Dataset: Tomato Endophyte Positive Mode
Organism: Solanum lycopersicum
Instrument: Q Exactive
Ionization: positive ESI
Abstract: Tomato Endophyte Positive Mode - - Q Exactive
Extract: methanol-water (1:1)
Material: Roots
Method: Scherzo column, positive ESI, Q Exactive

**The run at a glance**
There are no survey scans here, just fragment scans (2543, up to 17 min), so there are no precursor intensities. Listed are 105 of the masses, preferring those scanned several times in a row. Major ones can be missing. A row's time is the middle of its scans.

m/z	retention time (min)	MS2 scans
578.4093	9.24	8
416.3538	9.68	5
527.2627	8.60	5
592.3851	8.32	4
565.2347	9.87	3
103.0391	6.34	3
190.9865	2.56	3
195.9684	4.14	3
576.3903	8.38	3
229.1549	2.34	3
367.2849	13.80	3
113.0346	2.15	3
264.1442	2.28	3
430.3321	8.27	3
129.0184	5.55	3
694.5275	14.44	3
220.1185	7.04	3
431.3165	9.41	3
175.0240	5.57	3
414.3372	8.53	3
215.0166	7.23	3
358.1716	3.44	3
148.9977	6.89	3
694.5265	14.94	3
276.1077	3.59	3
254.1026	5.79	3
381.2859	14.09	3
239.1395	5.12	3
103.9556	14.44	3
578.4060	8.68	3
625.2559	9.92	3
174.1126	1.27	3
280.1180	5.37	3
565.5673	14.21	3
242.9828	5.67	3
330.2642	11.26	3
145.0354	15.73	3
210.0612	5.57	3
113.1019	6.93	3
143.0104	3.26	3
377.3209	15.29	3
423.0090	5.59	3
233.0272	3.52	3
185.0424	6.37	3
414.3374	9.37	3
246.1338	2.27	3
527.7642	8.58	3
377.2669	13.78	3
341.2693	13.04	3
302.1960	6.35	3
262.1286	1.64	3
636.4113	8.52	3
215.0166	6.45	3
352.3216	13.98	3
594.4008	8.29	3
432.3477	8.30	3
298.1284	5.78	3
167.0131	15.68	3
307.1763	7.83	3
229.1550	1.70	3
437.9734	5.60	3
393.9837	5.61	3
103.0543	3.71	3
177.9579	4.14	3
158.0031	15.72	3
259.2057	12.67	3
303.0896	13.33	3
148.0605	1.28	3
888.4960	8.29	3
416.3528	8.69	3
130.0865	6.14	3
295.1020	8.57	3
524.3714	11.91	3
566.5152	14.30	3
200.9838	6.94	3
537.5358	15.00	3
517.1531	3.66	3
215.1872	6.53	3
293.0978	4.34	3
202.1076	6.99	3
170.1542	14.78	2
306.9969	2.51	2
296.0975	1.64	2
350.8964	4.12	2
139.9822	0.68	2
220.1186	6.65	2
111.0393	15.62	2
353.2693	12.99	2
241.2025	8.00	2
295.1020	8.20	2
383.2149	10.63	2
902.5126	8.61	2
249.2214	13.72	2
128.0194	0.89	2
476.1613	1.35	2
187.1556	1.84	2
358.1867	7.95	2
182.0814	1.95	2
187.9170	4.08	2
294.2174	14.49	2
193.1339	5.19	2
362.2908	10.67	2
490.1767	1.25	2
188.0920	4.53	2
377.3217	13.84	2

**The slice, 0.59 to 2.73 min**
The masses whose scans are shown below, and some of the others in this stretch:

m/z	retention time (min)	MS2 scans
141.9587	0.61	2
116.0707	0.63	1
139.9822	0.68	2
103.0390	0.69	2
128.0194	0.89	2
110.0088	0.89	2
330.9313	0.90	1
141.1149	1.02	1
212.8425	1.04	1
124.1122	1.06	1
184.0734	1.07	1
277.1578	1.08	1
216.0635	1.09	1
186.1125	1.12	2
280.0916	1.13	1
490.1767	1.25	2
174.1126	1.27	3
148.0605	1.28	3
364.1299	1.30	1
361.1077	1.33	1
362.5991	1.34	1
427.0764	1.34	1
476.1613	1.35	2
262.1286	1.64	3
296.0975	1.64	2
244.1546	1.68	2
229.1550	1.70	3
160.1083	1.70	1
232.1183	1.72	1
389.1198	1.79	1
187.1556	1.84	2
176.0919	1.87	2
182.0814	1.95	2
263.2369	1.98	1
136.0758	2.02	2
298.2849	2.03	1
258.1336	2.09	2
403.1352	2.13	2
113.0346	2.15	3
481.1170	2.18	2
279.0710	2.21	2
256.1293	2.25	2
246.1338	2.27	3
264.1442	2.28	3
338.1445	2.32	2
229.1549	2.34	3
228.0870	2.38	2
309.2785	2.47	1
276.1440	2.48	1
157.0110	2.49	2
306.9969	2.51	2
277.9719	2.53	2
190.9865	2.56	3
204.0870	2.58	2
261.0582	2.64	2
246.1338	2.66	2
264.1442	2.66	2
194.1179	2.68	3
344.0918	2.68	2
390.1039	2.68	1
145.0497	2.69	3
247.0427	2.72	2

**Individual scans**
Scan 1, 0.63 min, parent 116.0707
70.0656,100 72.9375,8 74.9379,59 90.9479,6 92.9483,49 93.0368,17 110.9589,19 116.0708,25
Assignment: Likely formula C5H9NO2 ([M+H]+, ion C5H10NO2+). Much of the strong signal is not assigned to this ion.

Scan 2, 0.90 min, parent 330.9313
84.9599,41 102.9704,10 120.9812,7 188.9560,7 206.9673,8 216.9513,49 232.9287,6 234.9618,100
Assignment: Likely inorganic or metal-containing ion.

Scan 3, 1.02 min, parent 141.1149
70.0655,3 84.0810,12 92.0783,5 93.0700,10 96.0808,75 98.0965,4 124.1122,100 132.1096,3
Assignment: Fragments with one fitting formula: 124.1122 C8H14N+, 96.0808 C6H10N+, 84.0810 C5H10N+.

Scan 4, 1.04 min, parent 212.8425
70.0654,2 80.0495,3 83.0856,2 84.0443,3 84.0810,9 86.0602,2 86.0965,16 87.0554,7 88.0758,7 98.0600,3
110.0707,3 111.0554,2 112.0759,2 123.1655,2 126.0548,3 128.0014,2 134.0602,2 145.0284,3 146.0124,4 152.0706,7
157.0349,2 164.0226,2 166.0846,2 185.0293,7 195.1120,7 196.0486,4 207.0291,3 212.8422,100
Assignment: No annotation.

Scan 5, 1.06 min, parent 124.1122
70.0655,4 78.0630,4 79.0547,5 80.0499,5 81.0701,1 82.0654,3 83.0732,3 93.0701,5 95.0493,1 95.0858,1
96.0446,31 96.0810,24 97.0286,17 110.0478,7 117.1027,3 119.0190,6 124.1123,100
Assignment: Composition C8H14N+; not identified further.

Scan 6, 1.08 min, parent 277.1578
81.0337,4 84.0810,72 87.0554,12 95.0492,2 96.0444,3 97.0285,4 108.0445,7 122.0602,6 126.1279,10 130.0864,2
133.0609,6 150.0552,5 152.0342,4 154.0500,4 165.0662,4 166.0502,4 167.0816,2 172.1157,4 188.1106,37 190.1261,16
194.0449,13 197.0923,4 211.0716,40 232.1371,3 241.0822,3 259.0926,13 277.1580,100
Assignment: Fragments with one fitting formula: 126.1279 C8H16N+, 87.0554 C3H7N2O+, 84.0810 C5H10N+, 81.0337 C5H5O+. Possible markers: 84.0810 (lysine or pipecolate immonium).

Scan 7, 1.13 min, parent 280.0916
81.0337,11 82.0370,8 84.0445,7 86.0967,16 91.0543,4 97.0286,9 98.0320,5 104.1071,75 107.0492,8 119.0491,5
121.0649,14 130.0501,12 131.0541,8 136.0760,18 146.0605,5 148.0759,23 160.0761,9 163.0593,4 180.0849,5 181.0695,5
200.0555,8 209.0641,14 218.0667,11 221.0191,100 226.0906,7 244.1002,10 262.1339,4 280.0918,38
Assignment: Tentatively Glycero-3-phosphocholine, C[N+](C)(C)CCOP(=O)([O-])OCC(O)CO (C8H20NO6P, [M+Na]+). Class: Glycerophospholipids.
Structure candidates for C8H20NO6P [M+Na]+, most likely first: Glycero-3-phosphocholine, C[N+](C)(C)CCOP(=O)([O-])OCC(O)CO, p=56%; beta-glycerylphosphocholine, C[N+](C)(C)CCOP(=O)([O-])OC(CO)CO, p=7%; none of these, p=37%
Annotated peaks: 81.0337 = C5H5O+; 84.0445 = C4H6NO+; 86.0967 = C5H12N+ (C3H8NaO6P lost); 91.0543 = C7H7+; 97.0286 = C5H5O2+; 104.1071 = C5H14NO+ (C3H6NaO5P lost); 107.0492 = C7H7O+; 119.0491 = C8H7O+; 121.0649 = C8H9O+; 130.0501 = C5H8NO3+; 136.0760 = C8H10NO+; 221.0191 = C5H11NaO6P+ (C3H9N lost); 280.0918 = C8H20NNaO6P+ (precursor)

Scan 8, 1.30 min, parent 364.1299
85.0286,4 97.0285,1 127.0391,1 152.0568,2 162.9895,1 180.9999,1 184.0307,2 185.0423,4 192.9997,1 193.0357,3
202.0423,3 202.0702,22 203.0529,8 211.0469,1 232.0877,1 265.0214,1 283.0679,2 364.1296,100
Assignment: Fragments with one fitting formula: 127.0391 C6H7O3+, 97.0285 C5H5O2+, 85.0286 C4H5O2+.

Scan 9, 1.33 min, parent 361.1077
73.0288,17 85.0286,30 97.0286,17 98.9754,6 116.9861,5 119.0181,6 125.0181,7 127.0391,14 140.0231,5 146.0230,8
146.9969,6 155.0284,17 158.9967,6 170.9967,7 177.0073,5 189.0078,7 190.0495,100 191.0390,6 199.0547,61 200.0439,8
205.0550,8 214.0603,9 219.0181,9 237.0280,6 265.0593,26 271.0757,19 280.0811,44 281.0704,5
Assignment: Losses from the precursor: C6H10O5 to 199.0547. Fragments with one fitting formula: 127.0391 C6H7O3+, 97.0286 C5H5O2+, 85.0286 C4H5O2+, 73.0288 C3H5O2+.

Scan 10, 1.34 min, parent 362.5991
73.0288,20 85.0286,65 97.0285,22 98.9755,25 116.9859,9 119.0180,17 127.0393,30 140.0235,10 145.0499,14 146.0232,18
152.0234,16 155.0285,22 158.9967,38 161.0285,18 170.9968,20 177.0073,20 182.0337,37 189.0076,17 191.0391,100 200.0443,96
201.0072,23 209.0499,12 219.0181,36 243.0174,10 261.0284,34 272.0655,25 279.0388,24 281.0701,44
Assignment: Fragments with one fitting formula: 145.0499 C6H9O4+, 127.0393 C6H7O3+, 97.0285 C5H5O2+, 85.0286 C4H5O2+, 73.0288 C3H5O2+.

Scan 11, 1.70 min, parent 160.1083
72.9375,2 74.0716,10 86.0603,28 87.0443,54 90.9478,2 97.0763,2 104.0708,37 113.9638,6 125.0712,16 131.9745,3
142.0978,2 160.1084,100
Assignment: [M+H]+ of C6H13N3O2, probably 4-[(N'-methylcarbamimidoyl)amino]butanoic acid, CN=C(N)NCCCC(=O)O. Class: Carboxylic acids and derivatives.
Structure candidates for C6H13N3O2 [M+H]+, most likely first: 4-[(N'-methylcarbamimidoyl)amino]butanoic acid, CN=C(N)NCCCC(=O)O, p=71%; none of these, p=29%
Annotated peaks: 86.0603 = C4H8NO+ (C2H6N2O lost); 87.0443 = C4H7O2+ (*CCCC(=O)O); 104.0708 = C4H10NO2+ (*NCCCC(=O)O); 125.0712 = C6H9N2O+ (H2O + NH3 lost); 160.1084 = C6H14N3O2+ (precursor)

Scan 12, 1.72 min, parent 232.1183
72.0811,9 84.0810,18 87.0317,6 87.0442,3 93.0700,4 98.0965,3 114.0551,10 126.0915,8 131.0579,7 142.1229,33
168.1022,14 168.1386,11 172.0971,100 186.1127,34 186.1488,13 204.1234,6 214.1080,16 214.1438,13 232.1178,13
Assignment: [M+H]+ of C10H17NO5, probably CC(C)C(C(=O)O)N1CC(O)CC1C(=O)O. Class: Carboxylic acids and derivatives.
Structure candidates for C10H17NO5 [M+H]+, most likely first: CC(C)C(C(=O)O)N1CC(O)CC1C(=O)O, p=79%; none of these, p=21%
Annotated peaks: 72.0811 = C4H10N+ valine immonium; 84.0810 = C5H10N+ (C5H8O5 lost); 114.0551 = C5H8NO2+ (C5H10O3 lost); 126.0915 = C7H12NO+ (C3H6O4 lost); 142.1229 = C8H16NO+ (C2H2O4 lost); 168.1022 = C9H14NO2+ (CH2O2 + H2O lost); 172.0971 = C8H14NO3+ (C2H4O2 lost); 186.1127 = C9H16NO3+ (CH2O2 lost); 204.1234 = C9H18NO4+ (CO lost); 214.1080 = C10H16NO4+ (H2O lost); 232.1178 = C10H18NO5+ (precursor)

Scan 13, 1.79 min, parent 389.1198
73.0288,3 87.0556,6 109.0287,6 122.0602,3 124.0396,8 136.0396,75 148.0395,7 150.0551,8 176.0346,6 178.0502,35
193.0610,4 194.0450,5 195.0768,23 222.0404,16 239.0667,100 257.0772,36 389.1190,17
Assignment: Ion formula probably C15H21N2O10+.
Annotated peaks: 87.0556 = C3H7N2O+; 109.0287 = C6H5O2+; 124.0396 = C6H6NO2+; 136.0396 = C7H6NO2+; 148.0395 = C8H6NO2+; 150.0551 = C8H8NO2+; 176.0346 = C9H6NO3+; 178.0502 = C9H8NO3+; 193.0610 = C9H9N2O3+ (C6H12O7 lost); 194.0450 = C9H8NO4+ (C6H13NO6 lost); 195.0768 = C9H11N2O3+ (C6H10O7 lost); 222.0404 = C10H8NO5+ (C5H13NO5 lost); 239.0667 = C10H11N2O5+ (C5H10O5 lost); 257.0772 = C10H13N2O6+ (C5H8O4 lost); 389.1190 = C15H21N2O10+ (precursor)

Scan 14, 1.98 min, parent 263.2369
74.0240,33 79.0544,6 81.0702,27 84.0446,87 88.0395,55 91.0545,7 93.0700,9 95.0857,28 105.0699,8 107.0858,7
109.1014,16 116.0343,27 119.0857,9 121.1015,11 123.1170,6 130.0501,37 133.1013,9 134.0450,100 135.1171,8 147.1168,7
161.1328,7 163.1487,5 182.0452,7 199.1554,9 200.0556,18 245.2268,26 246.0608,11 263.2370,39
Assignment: Composition C18H31O+; not identified further. A better scan would help confirm this. Much of the strong signal is not assigned to this ion.

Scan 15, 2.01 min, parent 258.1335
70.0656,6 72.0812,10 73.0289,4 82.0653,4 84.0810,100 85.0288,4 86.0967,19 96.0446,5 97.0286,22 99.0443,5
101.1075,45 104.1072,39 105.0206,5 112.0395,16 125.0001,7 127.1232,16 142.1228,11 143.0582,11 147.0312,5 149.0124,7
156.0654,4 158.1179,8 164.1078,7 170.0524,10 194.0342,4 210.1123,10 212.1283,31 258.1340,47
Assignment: Ion formula probably C12H20NO5+. Class: Carboxylic acids and derivatives.
Annotated peaks: 70.0656 = C4H8N+ (C8H12O5 lost); 72.0812 = C4H10N+ (C8H10O5 lost); 73.0289 = C3H5O2+ (C9H15NO3 lost); 82.0653 = C5H8N+ (C7H12O5 lost); 84.0810 = C5H10N+ (C7H10O5 lost); 85.0288 = C4H5O2+ (C8H15NO3 lost); 86.0967 = C5H12N+ (C7H8O5 lost); 96.0446 = C5H6NO+ (C7H14O4 lost); 97.0286 = C5H5O2+ (C7H15NO3 lost); 99.0443 = C5H7O2+ (C7H13NO3 lost); 104.1072 = C5H14NO+ (C7H6O4 lost); 112.0395 = C5H6NO2+ (C7H14O3 lost); 142.1228 = C8H16NO+ (C4H4O4 lost); 156.0654 = C7H10NO3+ (C5H10O2 lost); 158.1179 = C8H16NO2+ (C4H4O3 lost); 164.1078 = C10H14NO+ (C2H6O4 lost); 210.1123 = C11H16NO3+ (CH4O2 lost); 212.1283 = C11H18NO3+ (CH2O2 lost); 258.1340 = C12H20NO5+ (precursor)

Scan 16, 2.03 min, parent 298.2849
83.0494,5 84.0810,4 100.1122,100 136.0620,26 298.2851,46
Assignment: Ranked ion formulas (unconfirmed): C17H36N3O+, score 0.47. Fragments with one fitting formula: 100.1122 C6H14N+.

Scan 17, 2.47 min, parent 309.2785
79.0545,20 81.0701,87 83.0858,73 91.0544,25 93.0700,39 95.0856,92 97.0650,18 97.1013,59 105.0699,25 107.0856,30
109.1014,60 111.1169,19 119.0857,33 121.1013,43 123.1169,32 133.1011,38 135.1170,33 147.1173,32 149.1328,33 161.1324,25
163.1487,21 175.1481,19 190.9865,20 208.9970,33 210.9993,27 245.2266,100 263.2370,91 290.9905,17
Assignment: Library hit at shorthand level: FA 18:2 ethyl ester | C20H36O2 | [M+H]+. The chain is known only by its carbons and double bonds.
Annotated peaks: 79.0545 = C6H7+; 81.0701 = C6H9+; 83.0858 = C6H11+; 91.0544 = C7H7+; 93.0700 = C7H9+; 95.0856 = C7H11+; 97.0650 = C6H9O+; 97.1013 = C7H13+; 105.0699 = C8H9+; 107.0856 = C8H11+; 109.1014 = C8H13+; 111.1169 = C8H15+ (C12H22O2 lost); 119.0857 = C9H11+; 121.1013 = C9H13+ (C11H24O2 lost); 123.1169 = C9H15+ (C11H22O2 lost); 133.1011 = C10H13+; 135.1170 = C10H15+ (C10H22O2 lost); 147.1173 = C11H15+; 149.1328 = C11H17+ (C9H20O2 lost); 161.1324 = C12H17+; 163.1487 = C12H19+ (C8H18O2 lost); 245.2266 = C18H29+; 263.2370 = C18H31O+ (C2H6O lost)

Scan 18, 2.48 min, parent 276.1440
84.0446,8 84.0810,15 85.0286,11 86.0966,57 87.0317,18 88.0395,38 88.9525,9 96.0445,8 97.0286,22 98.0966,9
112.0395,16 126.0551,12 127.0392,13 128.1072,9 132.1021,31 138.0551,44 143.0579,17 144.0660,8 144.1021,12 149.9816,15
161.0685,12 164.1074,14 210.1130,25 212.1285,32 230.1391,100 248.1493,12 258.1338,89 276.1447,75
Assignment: Ion formula probably C12H22NO6+.
Annotated peaks: 84.0446 = C4H6NO+ (C8H16O5 lost); 84.0810 = C5H10N+ (C7H12O6 lost); 85.0286 = C4H5O2+ (C8H17NO4 lost); 86.0966 = C5H12N+ (C7H10O6 lost); 88.0395 = C3H6NO2+ (C9H16O4 lost); 96.0445 = C5H6NO+ (C7H16O5 lost); 97.0286 = C5H5O2+ (C7H17NO4 lost); 98.0966 = C6H12N+ (C6H10O6 lost); 112.0395 = C5H6NO2+ (C7H16O4 lost); 126.0551 = C6H8NO2+ (C6H14O4 lost); 127.0392 = C6H7O3+ (C6H15NO3 lost); 128.1072 = C7H14NO+ (C5H8O5 lost); 132.1021 = C6H14NO2+ (C6H8O4 lost); 138.0551 = C7H8NO2+; 144.0660 = C6H10NO3+ (C6H12O3 lost); 144.1021 = C7H14NO2+ (C5H8O4 lost); 164.1074 = C10H14NO+; 210.1130 = C11H16NO3+; 212.1285 = C11H18NO3+ (CH2O2 + H2O lost); 230.1391 = C11H20NO4+ (CH2O2 lost); 248.1493 = C11H22NO5+ (CO lost); 258.1338 = C12H20NO5+ (H2O lost); 276.1447 = C12H22NO6+ (precursor)

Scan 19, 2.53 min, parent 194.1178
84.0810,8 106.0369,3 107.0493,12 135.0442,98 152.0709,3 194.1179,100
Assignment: Composition C11H16NO2+; not identified further.
Annotated peaks: 84.0810 = C5H10N+ (C6H6O2 lost); 107.0493 = C7H7O+ (C4H9NO lost); 135.0442 = C8H7O2+ (C3H9N lost); 194.1179 = C11H16NO2+ (precursor)

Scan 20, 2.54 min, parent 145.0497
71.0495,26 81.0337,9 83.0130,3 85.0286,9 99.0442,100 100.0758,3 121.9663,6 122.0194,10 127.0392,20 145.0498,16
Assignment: Composition C6H9O4+; not identified further.
Annotated peaks: 71.0495 = C4H7O+ (C2H2O3 lost); 81.0337 = C5H5O+ (CH2O2 + H2O lost); 85.0286 = C4H5O2+ (C2H4O2 lost); 99.0442 = C5H7O2+ (CH2O2 lost); 127.0392 = C6H7O3+ (H2O lost); 145.0498 = C6H9O4+ (precursor)

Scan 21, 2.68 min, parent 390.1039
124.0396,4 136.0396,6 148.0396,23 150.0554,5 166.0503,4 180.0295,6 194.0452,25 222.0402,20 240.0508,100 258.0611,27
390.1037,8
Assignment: Ion formula probably C15H20NO11+.
Annotated peaks: 136.0396 = C7H6NO2+; 148.0396 = C8H6NO2+; 150.0554 = C8H8NO2+; 180.0295 = C8H6NO4+; 194.0452 = C9H8NO4+ (C6H12O7 lost); 222.0402 = C10H8NO5+ (C5H12O6 lost); 240.0508 = C10H10NO6+ (C5H10O5 lost); 258.0611 = C10H12NO7+ (C5H8O4 lost); 390.1037 = C15H20NO11+ (precursor)

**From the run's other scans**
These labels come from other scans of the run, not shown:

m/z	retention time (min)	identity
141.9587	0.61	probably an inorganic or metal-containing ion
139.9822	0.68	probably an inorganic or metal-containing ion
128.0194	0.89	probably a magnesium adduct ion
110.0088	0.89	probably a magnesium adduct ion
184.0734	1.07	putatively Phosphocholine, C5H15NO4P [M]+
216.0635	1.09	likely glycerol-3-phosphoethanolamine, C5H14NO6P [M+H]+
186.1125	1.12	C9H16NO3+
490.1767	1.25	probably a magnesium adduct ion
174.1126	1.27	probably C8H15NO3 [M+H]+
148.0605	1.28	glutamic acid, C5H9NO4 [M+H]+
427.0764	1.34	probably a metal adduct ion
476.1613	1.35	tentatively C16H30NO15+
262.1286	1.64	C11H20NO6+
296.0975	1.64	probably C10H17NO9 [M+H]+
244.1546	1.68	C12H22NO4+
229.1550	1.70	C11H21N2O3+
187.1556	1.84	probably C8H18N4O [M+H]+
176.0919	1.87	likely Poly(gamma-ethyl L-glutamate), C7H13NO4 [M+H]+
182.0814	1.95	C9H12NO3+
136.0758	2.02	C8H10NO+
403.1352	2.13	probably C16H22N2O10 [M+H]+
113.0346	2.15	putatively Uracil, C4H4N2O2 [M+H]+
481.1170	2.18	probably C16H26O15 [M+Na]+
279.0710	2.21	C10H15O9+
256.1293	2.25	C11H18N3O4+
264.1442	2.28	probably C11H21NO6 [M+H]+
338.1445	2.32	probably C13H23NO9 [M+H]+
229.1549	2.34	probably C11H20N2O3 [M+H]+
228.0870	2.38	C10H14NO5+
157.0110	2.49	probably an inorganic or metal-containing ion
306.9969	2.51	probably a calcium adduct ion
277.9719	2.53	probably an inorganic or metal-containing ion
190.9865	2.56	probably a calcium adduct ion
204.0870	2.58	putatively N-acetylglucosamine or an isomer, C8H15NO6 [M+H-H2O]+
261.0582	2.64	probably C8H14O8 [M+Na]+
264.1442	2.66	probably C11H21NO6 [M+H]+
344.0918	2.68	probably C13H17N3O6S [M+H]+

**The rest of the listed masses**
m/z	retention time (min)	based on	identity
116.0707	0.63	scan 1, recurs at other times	probably C5H9NO2 [M+H]+ (the spectrum may be mixed) (perhaps background, or a peak's tail)
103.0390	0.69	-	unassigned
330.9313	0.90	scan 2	probably an inorganic or metal-containing ion
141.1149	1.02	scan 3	unassigned
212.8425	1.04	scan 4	unassigned
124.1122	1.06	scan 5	probably C8H14N+
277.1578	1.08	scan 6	unassigned
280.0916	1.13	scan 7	tentatively Glycero-3-phosphocholine, C8H20NO6P [M+Na]+
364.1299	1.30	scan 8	unassigned
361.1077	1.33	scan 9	unassigned
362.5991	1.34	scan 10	unassigned
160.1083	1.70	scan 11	likely 4-[(N'-methylcarbamimidoyl)amino]butanoic acid, C6H13N3O2 [M+H]+
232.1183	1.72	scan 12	likely CC(C)C(C(=O)O)N1CC(O)CC1C(=O)O, C10H17NO5 [M+H]+
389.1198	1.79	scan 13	tentatively C15H21N2O10+
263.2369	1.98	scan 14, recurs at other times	probably C18H31O+ (the spectrum may be mixed) (perhaps background, or a peak's tail)
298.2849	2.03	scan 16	unassigned
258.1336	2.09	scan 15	tentatively C12H20NO5+
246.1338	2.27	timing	probably [M+H-H2O]+ of the molecule that gives 264.1442 (C11H21NO6)
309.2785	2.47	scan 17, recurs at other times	putatively FA 18:2 ethyl ester, C20H36O2 [M+H]+ (perhaps background, or a peak's tail)
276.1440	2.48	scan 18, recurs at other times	tentatively C12H22NO6+ (perhaps background, or a peak's tail)
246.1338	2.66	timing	probably [M+H-H2O]+ of the molecule that gives 264.1442 (C11H21NO6)
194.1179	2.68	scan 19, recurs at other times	C11H16NO2+ (perhaps background, or a peak's tail)
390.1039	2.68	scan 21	tentatively C15H20NO11+
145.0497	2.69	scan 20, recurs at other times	C6H9O4+ (perhaps background, or a peak's tail)
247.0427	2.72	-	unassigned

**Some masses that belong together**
- At 2.28 min, 2 masses probably come from one molecule, C11H21NO6: 264.1442 [M+H]+ and 246.1338 [M+H-H2O]+.
- At 2.66 min, 2 masses probably come from one molecule, C11H21NO6: 264.1442 [M+H]+ and 246.1338 [M+H-H2O]+.